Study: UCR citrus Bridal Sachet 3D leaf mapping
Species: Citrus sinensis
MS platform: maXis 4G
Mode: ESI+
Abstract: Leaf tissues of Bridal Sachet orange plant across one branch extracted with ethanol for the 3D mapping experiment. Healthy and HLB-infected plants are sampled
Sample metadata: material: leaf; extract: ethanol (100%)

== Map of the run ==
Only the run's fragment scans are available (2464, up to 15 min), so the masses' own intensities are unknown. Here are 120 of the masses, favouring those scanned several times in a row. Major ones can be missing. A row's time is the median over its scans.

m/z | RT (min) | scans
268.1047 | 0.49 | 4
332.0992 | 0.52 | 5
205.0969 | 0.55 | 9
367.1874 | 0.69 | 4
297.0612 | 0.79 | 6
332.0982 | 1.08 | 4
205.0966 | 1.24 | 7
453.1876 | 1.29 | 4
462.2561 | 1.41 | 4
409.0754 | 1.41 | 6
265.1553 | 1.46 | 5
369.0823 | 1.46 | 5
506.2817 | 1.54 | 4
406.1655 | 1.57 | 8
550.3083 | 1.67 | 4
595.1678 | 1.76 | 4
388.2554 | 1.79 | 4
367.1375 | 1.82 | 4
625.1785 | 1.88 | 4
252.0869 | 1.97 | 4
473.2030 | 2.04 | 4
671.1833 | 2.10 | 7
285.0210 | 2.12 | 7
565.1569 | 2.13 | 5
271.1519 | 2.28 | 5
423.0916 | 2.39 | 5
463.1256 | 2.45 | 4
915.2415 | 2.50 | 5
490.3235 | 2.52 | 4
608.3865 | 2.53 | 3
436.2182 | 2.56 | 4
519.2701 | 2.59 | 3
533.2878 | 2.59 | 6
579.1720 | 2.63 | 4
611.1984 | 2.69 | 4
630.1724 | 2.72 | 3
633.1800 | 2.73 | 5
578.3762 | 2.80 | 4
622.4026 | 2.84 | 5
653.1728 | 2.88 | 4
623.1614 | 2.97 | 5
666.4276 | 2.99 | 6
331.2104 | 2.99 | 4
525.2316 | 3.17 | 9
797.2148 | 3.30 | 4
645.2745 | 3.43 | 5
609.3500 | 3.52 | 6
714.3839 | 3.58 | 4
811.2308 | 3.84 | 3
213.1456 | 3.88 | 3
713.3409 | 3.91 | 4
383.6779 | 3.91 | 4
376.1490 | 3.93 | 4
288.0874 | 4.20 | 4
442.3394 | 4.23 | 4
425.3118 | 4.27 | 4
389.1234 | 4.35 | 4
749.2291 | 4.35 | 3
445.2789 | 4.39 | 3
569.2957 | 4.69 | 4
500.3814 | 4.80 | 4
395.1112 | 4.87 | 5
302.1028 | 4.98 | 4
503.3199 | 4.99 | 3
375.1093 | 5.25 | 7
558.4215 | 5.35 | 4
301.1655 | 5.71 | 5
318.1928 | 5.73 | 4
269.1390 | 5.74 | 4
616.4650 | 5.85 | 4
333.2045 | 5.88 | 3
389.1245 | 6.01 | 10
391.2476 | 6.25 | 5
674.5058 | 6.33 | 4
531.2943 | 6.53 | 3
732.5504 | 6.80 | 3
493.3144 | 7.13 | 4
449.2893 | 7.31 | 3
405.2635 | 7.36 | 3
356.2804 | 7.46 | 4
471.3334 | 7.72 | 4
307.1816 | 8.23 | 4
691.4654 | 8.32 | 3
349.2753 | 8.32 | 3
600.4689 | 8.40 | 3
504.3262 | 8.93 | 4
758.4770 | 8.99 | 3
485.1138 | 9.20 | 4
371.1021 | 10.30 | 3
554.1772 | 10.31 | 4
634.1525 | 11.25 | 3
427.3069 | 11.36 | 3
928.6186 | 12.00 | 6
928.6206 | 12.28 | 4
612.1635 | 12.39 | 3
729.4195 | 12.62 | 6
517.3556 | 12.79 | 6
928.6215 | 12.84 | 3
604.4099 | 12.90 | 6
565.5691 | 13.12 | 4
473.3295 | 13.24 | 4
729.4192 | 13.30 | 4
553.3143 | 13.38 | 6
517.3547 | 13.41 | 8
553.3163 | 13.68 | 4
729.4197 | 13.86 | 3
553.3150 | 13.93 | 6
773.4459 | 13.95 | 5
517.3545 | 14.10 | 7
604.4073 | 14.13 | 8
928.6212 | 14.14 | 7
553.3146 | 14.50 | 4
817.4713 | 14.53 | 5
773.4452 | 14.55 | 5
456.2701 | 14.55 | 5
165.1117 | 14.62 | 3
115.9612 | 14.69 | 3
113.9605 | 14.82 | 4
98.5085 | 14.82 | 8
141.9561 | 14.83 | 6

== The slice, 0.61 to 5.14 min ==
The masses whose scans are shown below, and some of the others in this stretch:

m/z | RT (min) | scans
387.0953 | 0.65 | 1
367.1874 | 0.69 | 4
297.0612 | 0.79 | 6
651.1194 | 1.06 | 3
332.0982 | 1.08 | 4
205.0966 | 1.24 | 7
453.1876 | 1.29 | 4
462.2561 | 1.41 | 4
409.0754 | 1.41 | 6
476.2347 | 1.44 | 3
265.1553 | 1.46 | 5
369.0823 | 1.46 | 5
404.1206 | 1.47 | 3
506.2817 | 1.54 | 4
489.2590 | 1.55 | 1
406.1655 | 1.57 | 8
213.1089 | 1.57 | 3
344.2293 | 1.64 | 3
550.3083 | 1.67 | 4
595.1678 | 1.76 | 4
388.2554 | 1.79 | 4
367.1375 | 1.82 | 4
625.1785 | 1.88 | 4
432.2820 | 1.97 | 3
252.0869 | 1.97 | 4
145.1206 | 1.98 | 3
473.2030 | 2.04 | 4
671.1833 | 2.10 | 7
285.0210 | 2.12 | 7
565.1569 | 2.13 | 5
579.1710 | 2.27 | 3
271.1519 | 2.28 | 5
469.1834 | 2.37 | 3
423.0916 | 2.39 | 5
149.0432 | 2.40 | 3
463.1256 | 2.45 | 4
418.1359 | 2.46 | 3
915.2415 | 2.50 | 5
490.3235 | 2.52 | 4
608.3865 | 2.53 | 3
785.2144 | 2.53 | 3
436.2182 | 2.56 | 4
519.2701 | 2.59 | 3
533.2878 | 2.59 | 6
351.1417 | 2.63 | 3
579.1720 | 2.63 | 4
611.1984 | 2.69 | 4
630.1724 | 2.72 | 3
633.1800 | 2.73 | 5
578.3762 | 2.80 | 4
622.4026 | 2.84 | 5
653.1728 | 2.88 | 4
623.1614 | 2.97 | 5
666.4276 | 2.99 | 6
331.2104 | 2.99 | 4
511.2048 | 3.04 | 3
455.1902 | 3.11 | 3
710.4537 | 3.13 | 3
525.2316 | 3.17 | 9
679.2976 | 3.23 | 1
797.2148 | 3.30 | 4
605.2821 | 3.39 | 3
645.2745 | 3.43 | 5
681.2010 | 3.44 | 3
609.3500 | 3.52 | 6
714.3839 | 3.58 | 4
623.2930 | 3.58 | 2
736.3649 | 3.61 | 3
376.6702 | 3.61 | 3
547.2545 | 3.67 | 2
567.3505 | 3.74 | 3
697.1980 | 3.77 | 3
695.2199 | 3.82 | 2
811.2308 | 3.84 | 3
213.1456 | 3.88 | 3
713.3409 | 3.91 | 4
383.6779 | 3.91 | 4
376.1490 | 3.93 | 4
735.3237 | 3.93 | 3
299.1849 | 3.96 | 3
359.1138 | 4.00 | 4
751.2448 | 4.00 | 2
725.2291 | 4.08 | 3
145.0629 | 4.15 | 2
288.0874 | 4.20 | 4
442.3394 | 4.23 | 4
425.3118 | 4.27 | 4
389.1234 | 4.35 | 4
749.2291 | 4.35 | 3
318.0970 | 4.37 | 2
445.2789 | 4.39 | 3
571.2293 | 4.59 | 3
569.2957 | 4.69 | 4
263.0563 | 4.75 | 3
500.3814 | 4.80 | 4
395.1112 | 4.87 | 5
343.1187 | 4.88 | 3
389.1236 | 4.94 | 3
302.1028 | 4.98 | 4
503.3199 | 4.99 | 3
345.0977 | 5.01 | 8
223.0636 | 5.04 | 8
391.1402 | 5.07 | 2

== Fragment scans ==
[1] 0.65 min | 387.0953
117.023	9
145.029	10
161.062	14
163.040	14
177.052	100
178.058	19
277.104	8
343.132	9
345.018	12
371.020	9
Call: Composition C16H19O11+; not identified further. A better scan would help confirm this. Much of the strong signal is not assigned to this ion.

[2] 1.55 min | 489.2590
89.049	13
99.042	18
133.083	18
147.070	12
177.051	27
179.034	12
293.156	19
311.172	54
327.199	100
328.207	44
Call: Tentative composition C20H41O13+. This ion alone may not settle the call. Estimated probability 0.72.
Annotated peaks:
- 179.034 C9H7O4+
- 293.156 C13H25O7+
- 311.172 C13H27O8+
- 327.199 C14H31O8+

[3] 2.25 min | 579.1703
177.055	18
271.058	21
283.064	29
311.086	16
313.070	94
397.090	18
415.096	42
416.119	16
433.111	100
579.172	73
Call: C27H31O14+; most likely C27H30O14 as [M+H]+. No structure assigned. Estimated probability 1.00.
Chance of each structure for C27H30O14 [M+H]+:
- Vitexin-2''-O-rhamnoside, CC1OC(OC2C(c3c(O)cc(O)c4c(=O)cc(-c5ccc(O)cc5)oc34)OC(CO)C(O)C2O)C(O)C(O)C1O: 27%
- CC1OC(Oc2ccccc2-c2cc(=O)c3c(O)cc(O)c(C4OC(CO)C(O)C(O)C4O)c3o2)C(O)C(O)C1O: 5%
- CC1OC(OCC2OC(c3c(O)cc(O)c4c(=O)cc(-c5ccc(O)cc5)oc34)C(O)C(O)C2O)C(O)C(O)C1O: 4%
- something else: 64%
Annotated peaks:
- 177.055 C10H9O3+
- 271.058 C15H11O5+
- 283.064 C9H15O10+
- 313.070 C17H13O6+
- 397.090 C21H17O8+
- 433.111 C21H21O10+
- 579.172 C27H31O14+ (precursor)

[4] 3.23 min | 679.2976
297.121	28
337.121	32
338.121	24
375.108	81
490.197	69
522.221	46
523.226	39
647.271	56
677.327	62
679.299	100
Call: Losses from the precursor: CH4O to 647.271.

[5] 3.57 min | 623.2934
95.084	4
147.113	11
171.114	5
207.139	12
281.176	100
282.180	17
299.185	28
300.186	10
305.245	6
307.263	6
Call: Ranked ion formulas (unconfirmed): C32H44N2NaO9+, score 0.09. Losses from the precursor: C12H20O10 to 299.185.

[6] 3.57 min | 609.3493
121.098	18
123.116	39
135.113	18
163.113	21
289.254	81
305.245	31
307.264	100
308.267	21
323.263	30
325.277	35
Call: No annotation.

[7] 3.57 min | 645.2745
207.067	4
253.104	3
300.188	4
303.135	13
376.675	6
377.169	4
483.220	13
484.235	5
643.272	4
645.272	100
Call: Losses from the precursor: C6H10O5 to 483.220.

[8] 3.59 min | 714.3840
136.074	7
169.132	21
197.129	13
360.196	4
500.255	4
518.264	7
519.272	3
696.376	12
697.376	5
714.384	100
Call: C35H52N7O9+; most likely C35H51N7O9 as [M+H]+. No structure assigned. Estimated probability 0.97. Class: Carboxylic acids and derivatives.
Chance of each structure for C35H51N7O9 [M+H]+:
- CC(C)C1NC(=O)C2CCCN2C(=O)C(C(C)C)NC(=O)C2CCCN2C(=O)C(C(C)O)NC(=O)CNC(=O)C(Cc2ccc(O)cc2)NC1=O (in silico): 21%
- something else: 79%
Annotated peaks:
- 136.074 C8H10NO+
- 169.132 C9H17N2O+
- 197.129 C10H17N2O2+
- 518.264 C30H36N3O5+
- 696.376 C35H50N7O8+
- 714.384 C35H52N7O9+ (precursor)

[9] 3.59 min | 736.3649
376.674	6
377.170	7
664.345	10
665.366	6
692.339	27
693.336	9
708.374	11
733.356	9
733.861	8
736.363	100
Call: Comes out with scan 8, and the two masses fit one molecule, C35H51N7O9, as [M+H]+ there and [M+Na]+ here. That would make the ion C35H51N7NaO9+.

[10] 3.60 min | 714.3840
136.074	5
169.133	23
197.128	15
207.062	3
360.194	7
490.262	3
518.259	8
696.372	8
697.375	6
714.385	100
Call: C35H52N7O9+; most likely C35H51N7O9 as [M+H]+. No structure assigned. Estimated probability 0.97. Class: Carboxylic acids and derivatives.
Chance of each structure for C35H51N7O9 [M+H]+:
- CC(C)C1NC(=O)C2CCCN2C(=O)C(C(C)C)NC(=O)C2CCCN2C(=O)C(C(C)O)NC(=O)CNC(=O)C(Cc2ccc(O)cc2)NC1=O (in silico): 21%
- something else: 79%
Annotated peaks:
- 169.133 C9H17N2O+
- 197.128 C10H17N2O2+
- 696.372 C35H50N7O8+
- 714.385 C35H52N7O9+ (precursor)

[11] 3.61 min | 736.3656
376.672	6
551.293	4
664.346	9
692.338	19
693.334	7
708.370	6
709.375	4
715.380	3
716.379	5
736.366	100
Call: Comes out with scan 8, and the two masses fit one molecule, C35H51N7O9, as [M+H]+ there and [M+Na]+ here. The ion is then C35H51N7NaO9+.
Annotated peaks:
- 708.370 C34H51N7NaO8+
- 736.366 C35H51N7NaO9+ (precursor)

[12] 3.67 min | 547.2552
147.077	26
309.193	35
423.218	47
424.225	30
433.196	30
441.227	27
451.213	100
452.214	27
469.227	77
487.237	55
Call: Tentative composition C29H39O10+. A better scan would help confirm this.

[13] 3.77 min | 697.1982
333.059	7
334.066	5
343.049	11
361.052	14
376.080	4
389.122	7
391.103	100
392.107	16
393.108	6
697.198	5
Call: C31H37O18+; most likely C31H36O18 as [M+H]+. No structure assigned. Estimated probability 0.95.
Chance of each structure for C31H36O18 [M+H]+:
- COc1cc(-c2oc3c(OC)c(O)c(OC)c(OC)c3c(=O)c2OC2OC(COC(=O)CC(C)(O)CC(=O)O)C(O)C(O)C2O)ccc1O: 26%
- something else: 74%
Annotated peaks:
- 333.059 C16H13O8+
- 343.049 C10H15O13+
- 361.052 C17H13O9+
- 389.122 C20H21O8+
- 697.198 C31H37O18+ (precursor)

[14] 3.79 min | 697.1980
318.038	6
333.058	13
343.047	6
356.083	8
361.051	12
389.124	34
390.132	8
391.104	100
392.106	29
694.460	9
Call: Tentative composition C31H37O18+. A better scan would help confirm this. Estimated probability 0.87.
Chance of each structure for C31H36O18 [M+H]+:
- COc1cc(-c2oc3c(OC)c(O)c(OC)c(OC)c3c(=O)c2OC2OC(COC(=O)CC(C)(O)CC(=O)O)C(O)C(O)C2O)ccc1O: 16%
- something else: 84%
Annotated peaks:
- 333.058 C16H13O8+

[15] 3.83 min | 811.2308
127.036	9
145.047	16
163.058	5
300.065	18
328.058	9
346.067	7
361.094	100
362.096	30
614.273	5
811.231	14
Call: Tentative composition C36H43O21+. Estimated probability 0.80.
Annotated peaks:
- 163.058 C6H11O5+
- 811.231 C36H43O21+ (precursor)

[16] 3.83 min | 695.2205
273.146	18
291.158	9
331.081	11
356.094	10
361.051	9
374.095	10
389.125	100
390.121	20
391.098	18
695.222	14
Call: Tentative composition C32H39O17+. A better scan would help confirm this. Estimated probability 0.79.
Annotated peaks:
- 273.146 C17H21O3+
- 291.158 C17H23O4+
- 331.081 C17H15O7+
- 391.098 C19H19O9+
- 695.222 C32H39O17+ (precursor)

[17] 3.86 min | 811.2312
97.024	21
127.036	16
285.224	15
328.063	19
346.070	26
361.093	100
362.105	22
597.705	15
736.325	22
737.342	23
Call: Tentative composition C36H43O21+. A better scan would help confirm this. Estimated probability 0.79.

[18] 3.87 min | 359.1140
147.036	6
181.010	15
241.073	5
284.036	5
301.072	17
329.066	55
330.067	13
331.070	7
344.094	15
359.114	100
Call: C19H19O7+; most likely C19H18O7 as [M+H]+. No structure assigned. Estimated probability 0.86. Class: Flavonoids.
Chance of each structure for C19H18O7 [M+H]+:
- 4'-Hydroxy-5,6,7,8-tetramethoxyflavone, COc1c(OC)c(OC)c2c(=O)cc(-c3ccc(O)cc3)oc2c1OC: 9%
- 2-(3-hydroxy-4-methoxyphenyl)-5,7,8-trimethoxychromen-4-one, COc1ccc(-c2cc(=O)c3c(OC)cc(OC)c(OC)c3o2)cc1O: 3%
- something else: 88%
Annotated peaks:
- 301.072 C16H13O6+
- 329.066 C17H13O7+
- 359.114 C19H19O7+ (precursor)

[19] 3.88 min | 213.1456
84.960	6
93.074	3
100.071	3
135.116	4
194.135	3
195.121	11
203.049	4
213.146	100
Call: Composition C10H22NaO3+; not identified further. This ion alone may not settle the call.

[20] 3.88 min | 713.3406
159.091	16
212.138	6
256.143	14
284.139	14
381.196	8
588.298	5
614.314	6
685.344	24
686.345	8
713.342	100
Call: C37H45N8O7+; most likely C37H44N8O7 as [M+H]+. No structure assigned. Estimated probability 0.96. Class: Carboxylic acids and derivatives.
Chance of each structure for C37H44N8O7 [M+H]+:
- CC1NC(=O)CNC(=O)CNC(=O)C(Cc2ccccc2)NC(=O)C(Cc2c[nH]c3ccccc23)NC(=O)C2CCCN2C(=O)C2CCCN2C1=O (in silico): 21%
- something else: 79%
Annotated peaks:
- 159.091 C10H11N2+
- 212.138 C10H18N3O2+
- 256.143 C15H18N3O+
- 284.139 C16H18N3O2+
- 685.344 C36H45N8O6+
- 713.342 C37H45N8O7+ (precursor)

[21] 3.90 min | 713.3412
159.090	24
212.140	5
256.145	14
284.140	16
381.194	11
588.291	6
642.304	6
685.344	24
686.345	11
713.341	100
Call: C37H45N8O7+; most likely C37H44N8O7 as [M+H]+. No structure assigned. Estimated probability 0.96. Class: Carboxylic acids and derivatives.
Chance of each structure for C37H44N8O7 [M+H]+:
- CC1NC(=O)CNC(=O)CNC(=O)C(Cc2ccccc2)NC(=O)C(Cc2c[nH]c3ccccc23)NC(=O)C2CCCN2C(=O)C2CCCN2C1=O (in silico): 21%
- something else: 79%
Annotated peaks:
- 159.090 C10H11N2+
- 256.145 C15H18N3O+
- 642.304 C34H40N7O6+
- 685.344 C36H45N8O6+
- 713.341 C37H45N8O7+ (precursor)

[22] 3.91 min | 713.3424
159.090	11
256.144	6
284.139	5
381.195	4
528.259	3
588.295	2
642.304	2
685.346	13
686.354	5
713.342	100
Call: C37H45N8O7+; most likely C37H44N8O7 as [M+H]+. No structure assigned. Estimated probability 0.96. Class: Carboxylic acids and derivatives.
Chance of each structure for C37H44N8O7 [M+H]+:
- CC1NC(=O)CNC(=O)CNC(=O)C(Cc2ccccc2)NC(=O)C(Cc2c[nH]c3ccccc23)NC(=O)C2CCCN2C(=O)C2CCCN2C1=O (in silico): 21%
- something else: 79%
Annotated peaks:
- 159.090 C10H11N2+
- 256.144 C15H18N3O+
- 284.139 C16H18N3O2+
- 642.304 C34H40N7O6+
- 685.346 C36H45N8O6+
- 713.342 C37H45N8O7+ (precursor)

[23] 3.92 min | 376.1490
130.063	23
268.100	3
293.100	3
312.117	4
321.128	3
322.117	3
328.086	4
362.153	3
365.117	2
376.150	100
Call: Ranked ion formulas (unconfirmed): C18H22N3O6+, score 0.20. Losses from the precursor: 3 H2O to 322.117.

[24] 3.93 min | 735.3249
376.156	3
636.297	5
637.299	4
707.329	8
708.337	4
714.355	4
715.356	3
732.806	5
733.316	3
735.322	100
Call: Comes out with scan 20, and together they fit one molecule, C37H44N8O7, as [M+H]+ there and [M+Na]+ here. Tentatively Citrusin II, CC1NC(=O)C2CCCN2C(=O)CNC(=O)CNC(=O)C(Cc2c[nH]c3ccccc23)NC(=O)C(Cc2ccccc2)NC(=O)C2CCCN2C1=O or a related isomer (C37H44N8O7, [M+Na]+). A better scan would help confirm this. Estimated probability 0.51.
Annotated peaks:
- 707.329 C36H44N8NaO6+

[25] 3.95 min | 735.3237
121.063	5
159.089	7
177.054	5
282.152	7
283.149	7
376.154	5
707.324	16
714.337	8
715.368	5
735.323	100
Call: Appears at about the same time as scan 20, and together they fit one molecule, C37H44N8O7, as [M+H]+ there and [M+Na]+ here. Tentatively Citrusin II, CC1NC(=O)C2CCCN2C(=O)CNC(=O)CNC(=O)C(Cc2c[nH]c3ccccc23)NC(=O)C(Cc2ccccc2)NC(=O)C2CCCN2C1=O or a related isomer (C37H44N8O7, [M+Na]+). A better scan would help confirm this. Estimated probability 0.51.
Annotated peaks:
- 159.089 C8H12N2Na+
- 177.054 C10H9O3+
- 707.324 C36H44N8NaO6+
- 735.323 C37H44N8NaO7+ (precursor)

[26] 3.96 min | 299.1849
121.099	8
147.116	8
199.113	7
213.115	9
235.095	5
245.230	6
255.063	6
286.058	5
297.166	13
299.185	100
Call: Tentative composition C16H27O5+. A better scan would help confirm this.

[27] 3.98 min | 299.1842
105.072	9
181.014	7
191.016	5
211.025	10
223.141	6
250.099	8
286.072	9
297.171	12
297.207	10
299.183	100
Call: Tentative composition C16H27O5+. A better scan would help confirm this.

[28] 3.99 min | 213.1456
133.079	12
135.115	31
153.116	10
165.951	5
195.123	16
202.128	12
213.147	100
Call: Tentative composition C10H22NaO3+. This ion alone may not settle the call.

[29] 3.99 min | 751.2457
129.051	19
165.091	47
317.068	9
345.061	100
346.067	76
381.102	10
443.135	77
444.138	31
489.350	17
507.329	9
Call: Tentative composition C33H44NaO18+. A better scan would help confirm this. Estimated probability 0.79.
Annotated peaks:
- 129.051 C4H10NaO3+
- 165.091 C10H13O2+
- 317.068 C9H17O12+

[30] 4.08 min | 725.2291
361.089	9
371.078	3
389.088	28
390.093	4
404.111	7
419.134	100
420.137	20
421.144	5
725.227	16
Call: C33H41O18+; most likely C33H40O18 as [M+H]+. No structure assigned. Estimated probability 0.98. Class: Flavonoids.
Chance of each structure for C33H40O18 [M+H]+:
- Natsudaidain 3-(4-O-3-hydroxy-3-methylglutaroylglucoside), COc1ccc(-c2oc3c(OC)c(OC)c(OC)c(OC)c3c(=O)c2OC2OC(CO)C(OC(=O)CC(C)(O)CC(=O)O)C(O)C2O)cc1OC: 43%
- COc1ccc(-c2oc3c(OC)c(OC)c(OC)c(OC)c3c(=O)c2OC2OC(COC(=O)CC(C)(O)CC(=O)O)C(O)C(O)C2O)cc1OC: 36%
- something else: 21%
Annotated peaks:
- 361.089 C18H17O8+
- 421.144 C21H25O9+
- 725.227 C33H41O18+ (precursor)

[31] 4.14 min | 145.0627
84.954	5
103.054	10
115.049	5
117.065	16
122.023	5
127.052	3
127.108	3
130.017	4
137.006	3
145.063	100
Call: Losses from the precursor: H2O to 127.052. Small ions: 103.054 C8H7+.

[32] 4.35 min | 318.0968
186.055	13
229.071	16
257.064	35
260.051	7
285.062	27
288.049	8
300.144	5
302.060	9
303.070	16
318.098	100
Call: C16H16NO6+; most likely C16H15NO6 as [M+H]+. No structure assigned. Estimated probability 0.80. Class: Quinolines and derivatives.
Chance of each structure for C16H15NO6 [M+H]+:
- COc1ccc2c(=O)c3c(O)cc(OC)c(O)c3n(C)c2c1O: 8%
- buxifoliadine-H, COc1c(O)ccc2c(=O)c3c(O)cc(O)c(OC)c3n(C)c12: 5%
- 1,3,6-trihydroxy-2,5-dimethoxy-10-methylacridin-9-one, COc1c(O)cc2c(c1O)c(=O)c1ccc(O)c(OC)c1n2C: 3%
- something else: 84%
Annotated peaks:
- 186.055 C11H8NO2+
- 229.071 C10H13O6+
- 288.049 C14H10NO6+
- 318.098 C16H16NO6+ (precursor)

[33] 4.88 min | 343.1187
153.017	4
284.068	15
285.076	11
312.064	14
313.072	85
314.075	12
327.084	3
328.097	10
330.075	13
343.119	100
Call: Formula C19H18O6, ion [M+H]+. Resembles 6-Demethoxytangeretin (COc1ccc(-c2cc(=O)c3c(OC)cc(OC)c(OC)c3o2)cc1) but not peak for peak; possibly an isomer. Class: Phenylpropanoids and polyketides / Flavonoids.
Annotated peaks:
- 153.017 C7H5O4+
- 285.076 C16H13O5+
- 313.072 C17H13O6+
- 327.084 C18H15O6+
- 343.119 C19H19O6+ (precursor)

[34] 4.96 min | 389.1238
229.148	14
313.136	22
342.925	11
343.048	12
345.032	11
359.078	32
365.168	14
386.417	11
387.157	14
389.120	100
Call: Tentative composition C20H21O8+. A better scan would help confirm this.

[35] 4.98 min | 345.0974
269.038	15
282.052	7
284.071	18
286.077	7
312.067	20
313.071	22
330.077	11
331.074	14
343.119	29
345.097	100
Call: C18H17O7+; most likely C18H16O7 as [M+H]+. No structure assigned.

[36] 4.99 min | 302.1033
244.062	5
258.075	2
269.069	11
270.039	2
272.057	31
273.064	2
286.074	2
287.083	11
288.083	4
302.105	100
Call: Ranked ion formulas (unconfirmed): C13H20NO5S+, score 0.16.

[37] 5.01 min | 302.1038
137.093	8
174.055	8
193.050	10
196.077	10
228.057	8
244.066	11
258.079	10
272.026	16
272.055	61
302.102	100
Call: C16H16NO5+; most likely C16H15NO5 as [M+H]+. No structure assigned. Estimated probability 0.92. Class: Quinolines and derivatives.
Chance of each structure for C16H15NO5 [M+H]+:
- Citrusinine I, COc1cc(O)c2c(=O)c3cccc(O)c3n(C)c2c1OC: 18%
- Citpressine I, COc1cc(O)c2c(=O)c3ccc(O)c(OC)c3n(C)c2c1: 6%
- 1,5-dihydroxy-2,3-dimethoxy-10-methyl-9-acridone, COc1cc2c(c(O)c1OC)c(=O)c1cccc(O)c1n2C: 4%
- something else: 72%
Annotated peaks:
- 174.055 C10H8NO2+
- 193.050 C10H9O4+
- 196.077 C13H10NO+
- 272.055 C14H10NO5+
- 302.102 C16H16NO5+ (precursor)

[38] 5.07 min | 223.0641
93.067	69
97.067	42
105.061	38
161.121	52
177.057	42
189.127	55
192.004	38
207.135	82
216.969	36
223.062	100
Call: Reads as calcium adduct ion (CaC10H15O3+). A better scan would help confirm this. Estimated probability 0.78.

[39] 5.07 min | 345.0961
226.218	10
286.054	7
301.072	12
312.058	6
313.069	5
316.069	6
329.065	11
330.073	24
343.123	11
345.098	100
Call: Composition C18H17O7+; not identified further. Possibly formed in the source.

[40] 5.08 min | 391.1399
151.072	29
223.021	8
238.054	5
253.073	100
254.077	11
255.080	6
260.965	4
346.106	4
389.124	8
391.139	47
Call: Tentative composition C20H23O8+. A better scan would help confirm this.

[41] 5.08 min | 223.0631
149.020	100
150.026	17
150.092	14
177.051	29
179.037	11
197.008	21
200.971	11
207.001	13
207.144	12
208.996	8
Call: Reads as calcium adduct ion (CaC10H15O3+). A better scan would help confirm this. Estimated probability 0.78.

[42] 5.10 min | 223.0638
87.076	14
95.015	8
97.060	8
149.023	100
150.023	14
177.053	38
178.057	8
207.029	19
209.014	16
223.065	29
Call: Reads as calcium adduct ion (CaC10H15O3+). Estimated probability 0.80.

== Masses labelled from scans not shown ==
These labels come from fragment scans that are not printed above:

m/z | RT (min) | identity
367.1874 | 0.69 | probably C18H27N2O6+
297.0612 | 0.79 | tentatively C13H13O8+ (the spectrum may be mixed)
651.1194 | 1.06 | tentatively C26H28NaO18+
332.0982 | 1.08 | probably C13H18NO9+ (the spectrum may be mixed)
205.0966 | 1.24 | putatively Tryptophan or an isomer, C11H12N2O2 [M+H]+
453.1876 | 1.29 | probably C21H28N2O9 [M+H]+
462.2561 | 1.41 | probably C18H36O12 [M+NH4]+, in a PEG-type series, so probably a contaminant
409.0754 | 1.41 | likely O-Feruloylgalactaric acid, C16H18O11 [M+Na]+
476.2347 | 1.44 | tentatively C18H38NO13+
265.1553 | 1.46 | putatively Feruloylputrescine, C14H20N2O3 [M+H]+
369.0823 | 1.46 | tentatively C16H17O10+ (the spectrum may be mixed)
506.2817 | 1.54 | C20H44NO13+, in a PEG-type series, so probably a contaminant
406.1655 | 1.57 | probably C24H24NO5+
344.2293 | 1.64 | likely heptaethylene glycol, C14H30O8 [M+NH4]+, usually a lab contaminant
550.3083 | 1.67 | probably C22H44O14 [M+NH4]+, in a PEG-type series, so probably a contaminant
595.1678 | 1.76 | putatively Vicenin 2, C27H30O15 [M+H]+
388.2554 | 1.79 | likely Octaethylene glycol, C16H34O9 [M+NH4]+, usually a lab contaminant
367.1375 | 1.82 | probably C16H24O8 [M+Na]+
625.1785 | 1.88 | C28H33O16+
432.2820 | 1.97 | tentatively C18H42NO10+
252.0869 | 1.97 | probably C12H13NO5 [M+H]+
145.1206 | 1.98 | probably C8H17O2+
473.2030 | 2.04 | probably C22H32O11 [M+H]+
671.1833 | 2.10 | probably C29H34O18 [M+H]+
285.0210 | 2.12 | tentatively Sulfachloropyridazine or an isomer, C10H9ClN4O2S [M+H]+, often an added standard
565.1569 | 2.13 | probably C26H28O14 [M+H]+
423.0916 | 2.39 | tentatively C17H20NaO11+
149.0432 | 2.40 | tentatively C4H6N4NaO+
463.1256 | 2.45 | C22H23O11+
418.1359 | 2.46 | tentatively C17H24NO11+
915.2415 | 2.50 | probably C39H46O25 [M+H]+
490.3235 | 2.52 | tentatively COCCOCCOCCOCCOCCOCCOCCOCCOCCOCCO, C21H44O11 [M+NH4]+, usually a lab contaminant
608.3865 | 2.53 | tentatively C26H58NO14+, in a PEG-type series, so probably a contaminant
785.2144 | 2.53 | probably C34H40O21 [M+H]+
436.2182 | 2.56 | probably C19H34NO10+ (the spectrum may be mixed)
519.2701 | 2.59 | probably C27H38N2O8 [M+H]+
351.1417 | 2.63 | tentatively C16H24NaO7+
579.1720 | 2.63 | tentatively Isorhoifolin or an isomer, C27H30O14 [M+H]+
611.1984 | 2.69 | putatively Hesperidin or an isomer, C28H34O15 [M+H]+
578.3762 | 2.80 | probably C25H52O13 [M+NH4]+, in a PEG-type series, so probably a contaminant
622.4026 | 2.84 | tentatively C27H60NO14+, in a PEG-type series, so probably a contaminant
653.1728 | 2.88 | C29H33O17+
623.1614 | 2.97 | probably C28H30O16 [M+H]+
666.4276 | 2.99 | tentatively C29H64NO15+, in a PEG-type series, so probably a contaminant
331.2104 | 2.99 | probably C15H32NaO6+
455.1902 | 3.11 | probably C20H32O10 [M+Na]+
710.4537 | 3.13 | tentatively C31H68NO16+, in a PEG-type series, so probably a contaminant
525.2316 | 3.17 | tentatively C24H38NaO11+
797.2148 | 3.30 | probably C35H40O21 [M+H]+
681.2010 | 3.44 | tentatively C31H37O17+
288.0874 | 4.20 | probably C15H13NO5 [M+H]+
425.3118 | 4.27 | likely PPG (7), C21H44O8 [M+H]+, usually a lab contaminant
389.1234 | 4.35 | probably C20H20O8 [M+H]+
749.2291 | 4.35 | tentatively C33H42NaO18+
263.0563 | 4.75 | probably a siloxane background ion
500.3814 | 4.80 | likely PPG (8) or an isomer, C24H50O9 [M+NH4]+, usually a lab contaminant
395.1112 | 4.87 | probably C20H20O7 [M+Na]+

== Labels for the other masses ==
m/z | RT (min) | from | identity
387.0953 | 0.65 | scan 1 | probably C16H19O11+ (the spectrum may be mixed)
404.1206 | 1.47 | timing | probably [M+NH4]+ of the molecule that gives 409.0754 (likely O-Feruloylgalactaric acid)
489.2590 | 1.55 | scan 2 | tentatively C20H41O13+
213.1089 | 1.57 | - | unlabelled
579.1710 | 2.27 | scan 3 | probably C27H30O14 [M+H]+
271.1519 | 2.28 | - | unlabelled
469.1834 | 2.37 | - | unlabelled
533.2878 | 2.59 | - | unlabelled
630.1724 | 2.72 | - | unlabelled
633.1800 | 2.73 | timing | probably [M+Na]+ of the molecule that gives 611.1984 (putatively Hesperidin or an isomer)
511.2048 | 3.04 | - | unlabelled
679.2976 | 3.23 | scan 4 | unlabelled
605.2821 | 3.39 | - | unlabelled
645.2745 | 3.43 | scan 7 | unlabelled
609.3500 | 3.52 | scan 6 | unlabelled
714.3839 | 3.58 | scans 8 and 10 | probably C35H51N7O9 [M+H]+
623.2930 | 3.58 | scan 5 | unlabelled
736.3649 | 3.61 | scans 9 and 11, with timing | probably [M+Na]+ of the molecule that gives 714.3839 (C35H51N7O9)
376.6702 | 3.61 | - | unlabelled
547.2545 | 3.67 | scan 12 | tentatively C29H39O10+
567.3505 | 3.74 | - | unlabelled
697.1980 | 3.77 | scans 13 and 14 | probably C31H36O18 [M+H]+
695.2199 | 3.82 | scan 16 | tentatively C32H39O17+
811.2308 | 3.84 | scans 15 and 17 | tentatively C36H43O21+
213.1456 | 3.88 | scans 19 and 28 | probably C10H22NaO3+
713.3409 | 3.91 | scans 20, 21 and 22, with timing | probably [M+H]+ of the molecule that gives 735.3237 (tentatively Citrusin II or an isomer)
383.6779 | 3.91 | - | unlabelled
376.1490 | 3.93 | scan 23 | unlabelled
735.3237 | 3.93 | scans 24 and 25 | tentatively Citrusin II or an isomer, C37H44N8O7 [M+Na]+
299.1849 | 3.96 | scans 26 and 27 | tentatively C16H27O5+
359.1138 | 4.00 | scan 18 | probably C19H18O7 [M+H]+
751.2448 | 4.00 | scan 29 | tentatively C33H44NaO18+
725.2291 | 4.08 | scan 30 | probably C33H40O18 [M+H]+
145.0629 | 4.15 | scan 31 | unlabelled
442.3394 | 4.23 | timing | probably [M+NH4]+ of the molecule that gives 425.3118 (likely PPG (7)), usually a lab contaminant
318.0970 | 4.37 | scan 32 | probably C16H15NO6 [M+H]+
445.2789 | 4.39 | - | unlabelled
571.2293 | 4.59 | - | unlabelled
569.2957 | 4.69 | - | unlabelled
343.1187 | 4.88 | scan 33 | tentatively 6-Demethoxytangeretin or an isomer, C19H18O6 [M+H]+
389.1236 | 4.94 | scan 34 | tentatively C20H21O8+
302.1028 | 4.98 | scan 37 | probably C16H15NO5 [M+H]+
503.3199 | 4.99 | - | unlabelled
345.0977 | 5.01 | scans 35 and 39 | probably C18H16O7 [M+H]+
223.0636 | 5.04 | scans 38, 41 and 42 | probably a calcium adduct ion
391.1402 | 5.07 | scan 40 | tentatively C20H23O8+

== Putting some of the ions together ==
- At 1.41 min, 2 masses probably come from one molecule, likely O-Feruloylgalactaric acid (C16H18O11): 409.0754 [M+Na]+ and 404.1206 [M+NH4]+.
- At 2.69 min, 2 masses probably come from one molecule, putatively Hesperidin or an isomer (C28H34O15): 611.1984 [M+H]+ and 633.1800 [M+Na]+.
- At 3.58 min, 2 masses probably come from one molecule, C35H51N7O9: 714.3839 [M+H]+ and 736.3649 [M+Na]+.
- At 3.93 min, 2 masses probably come from one molecule, tentatively Citrusin II or an isomer (C37H44N8O7): 735.3237 [M+Na]+ and 713.3409 [M+H]+.
- At 4.27 min, 2 masses probably come from one molecule, likely PPG (7) (C21H44O8), usually a lab contaminant: 425.3118 [M+H]+ and 442.3394 [M+NH4]+.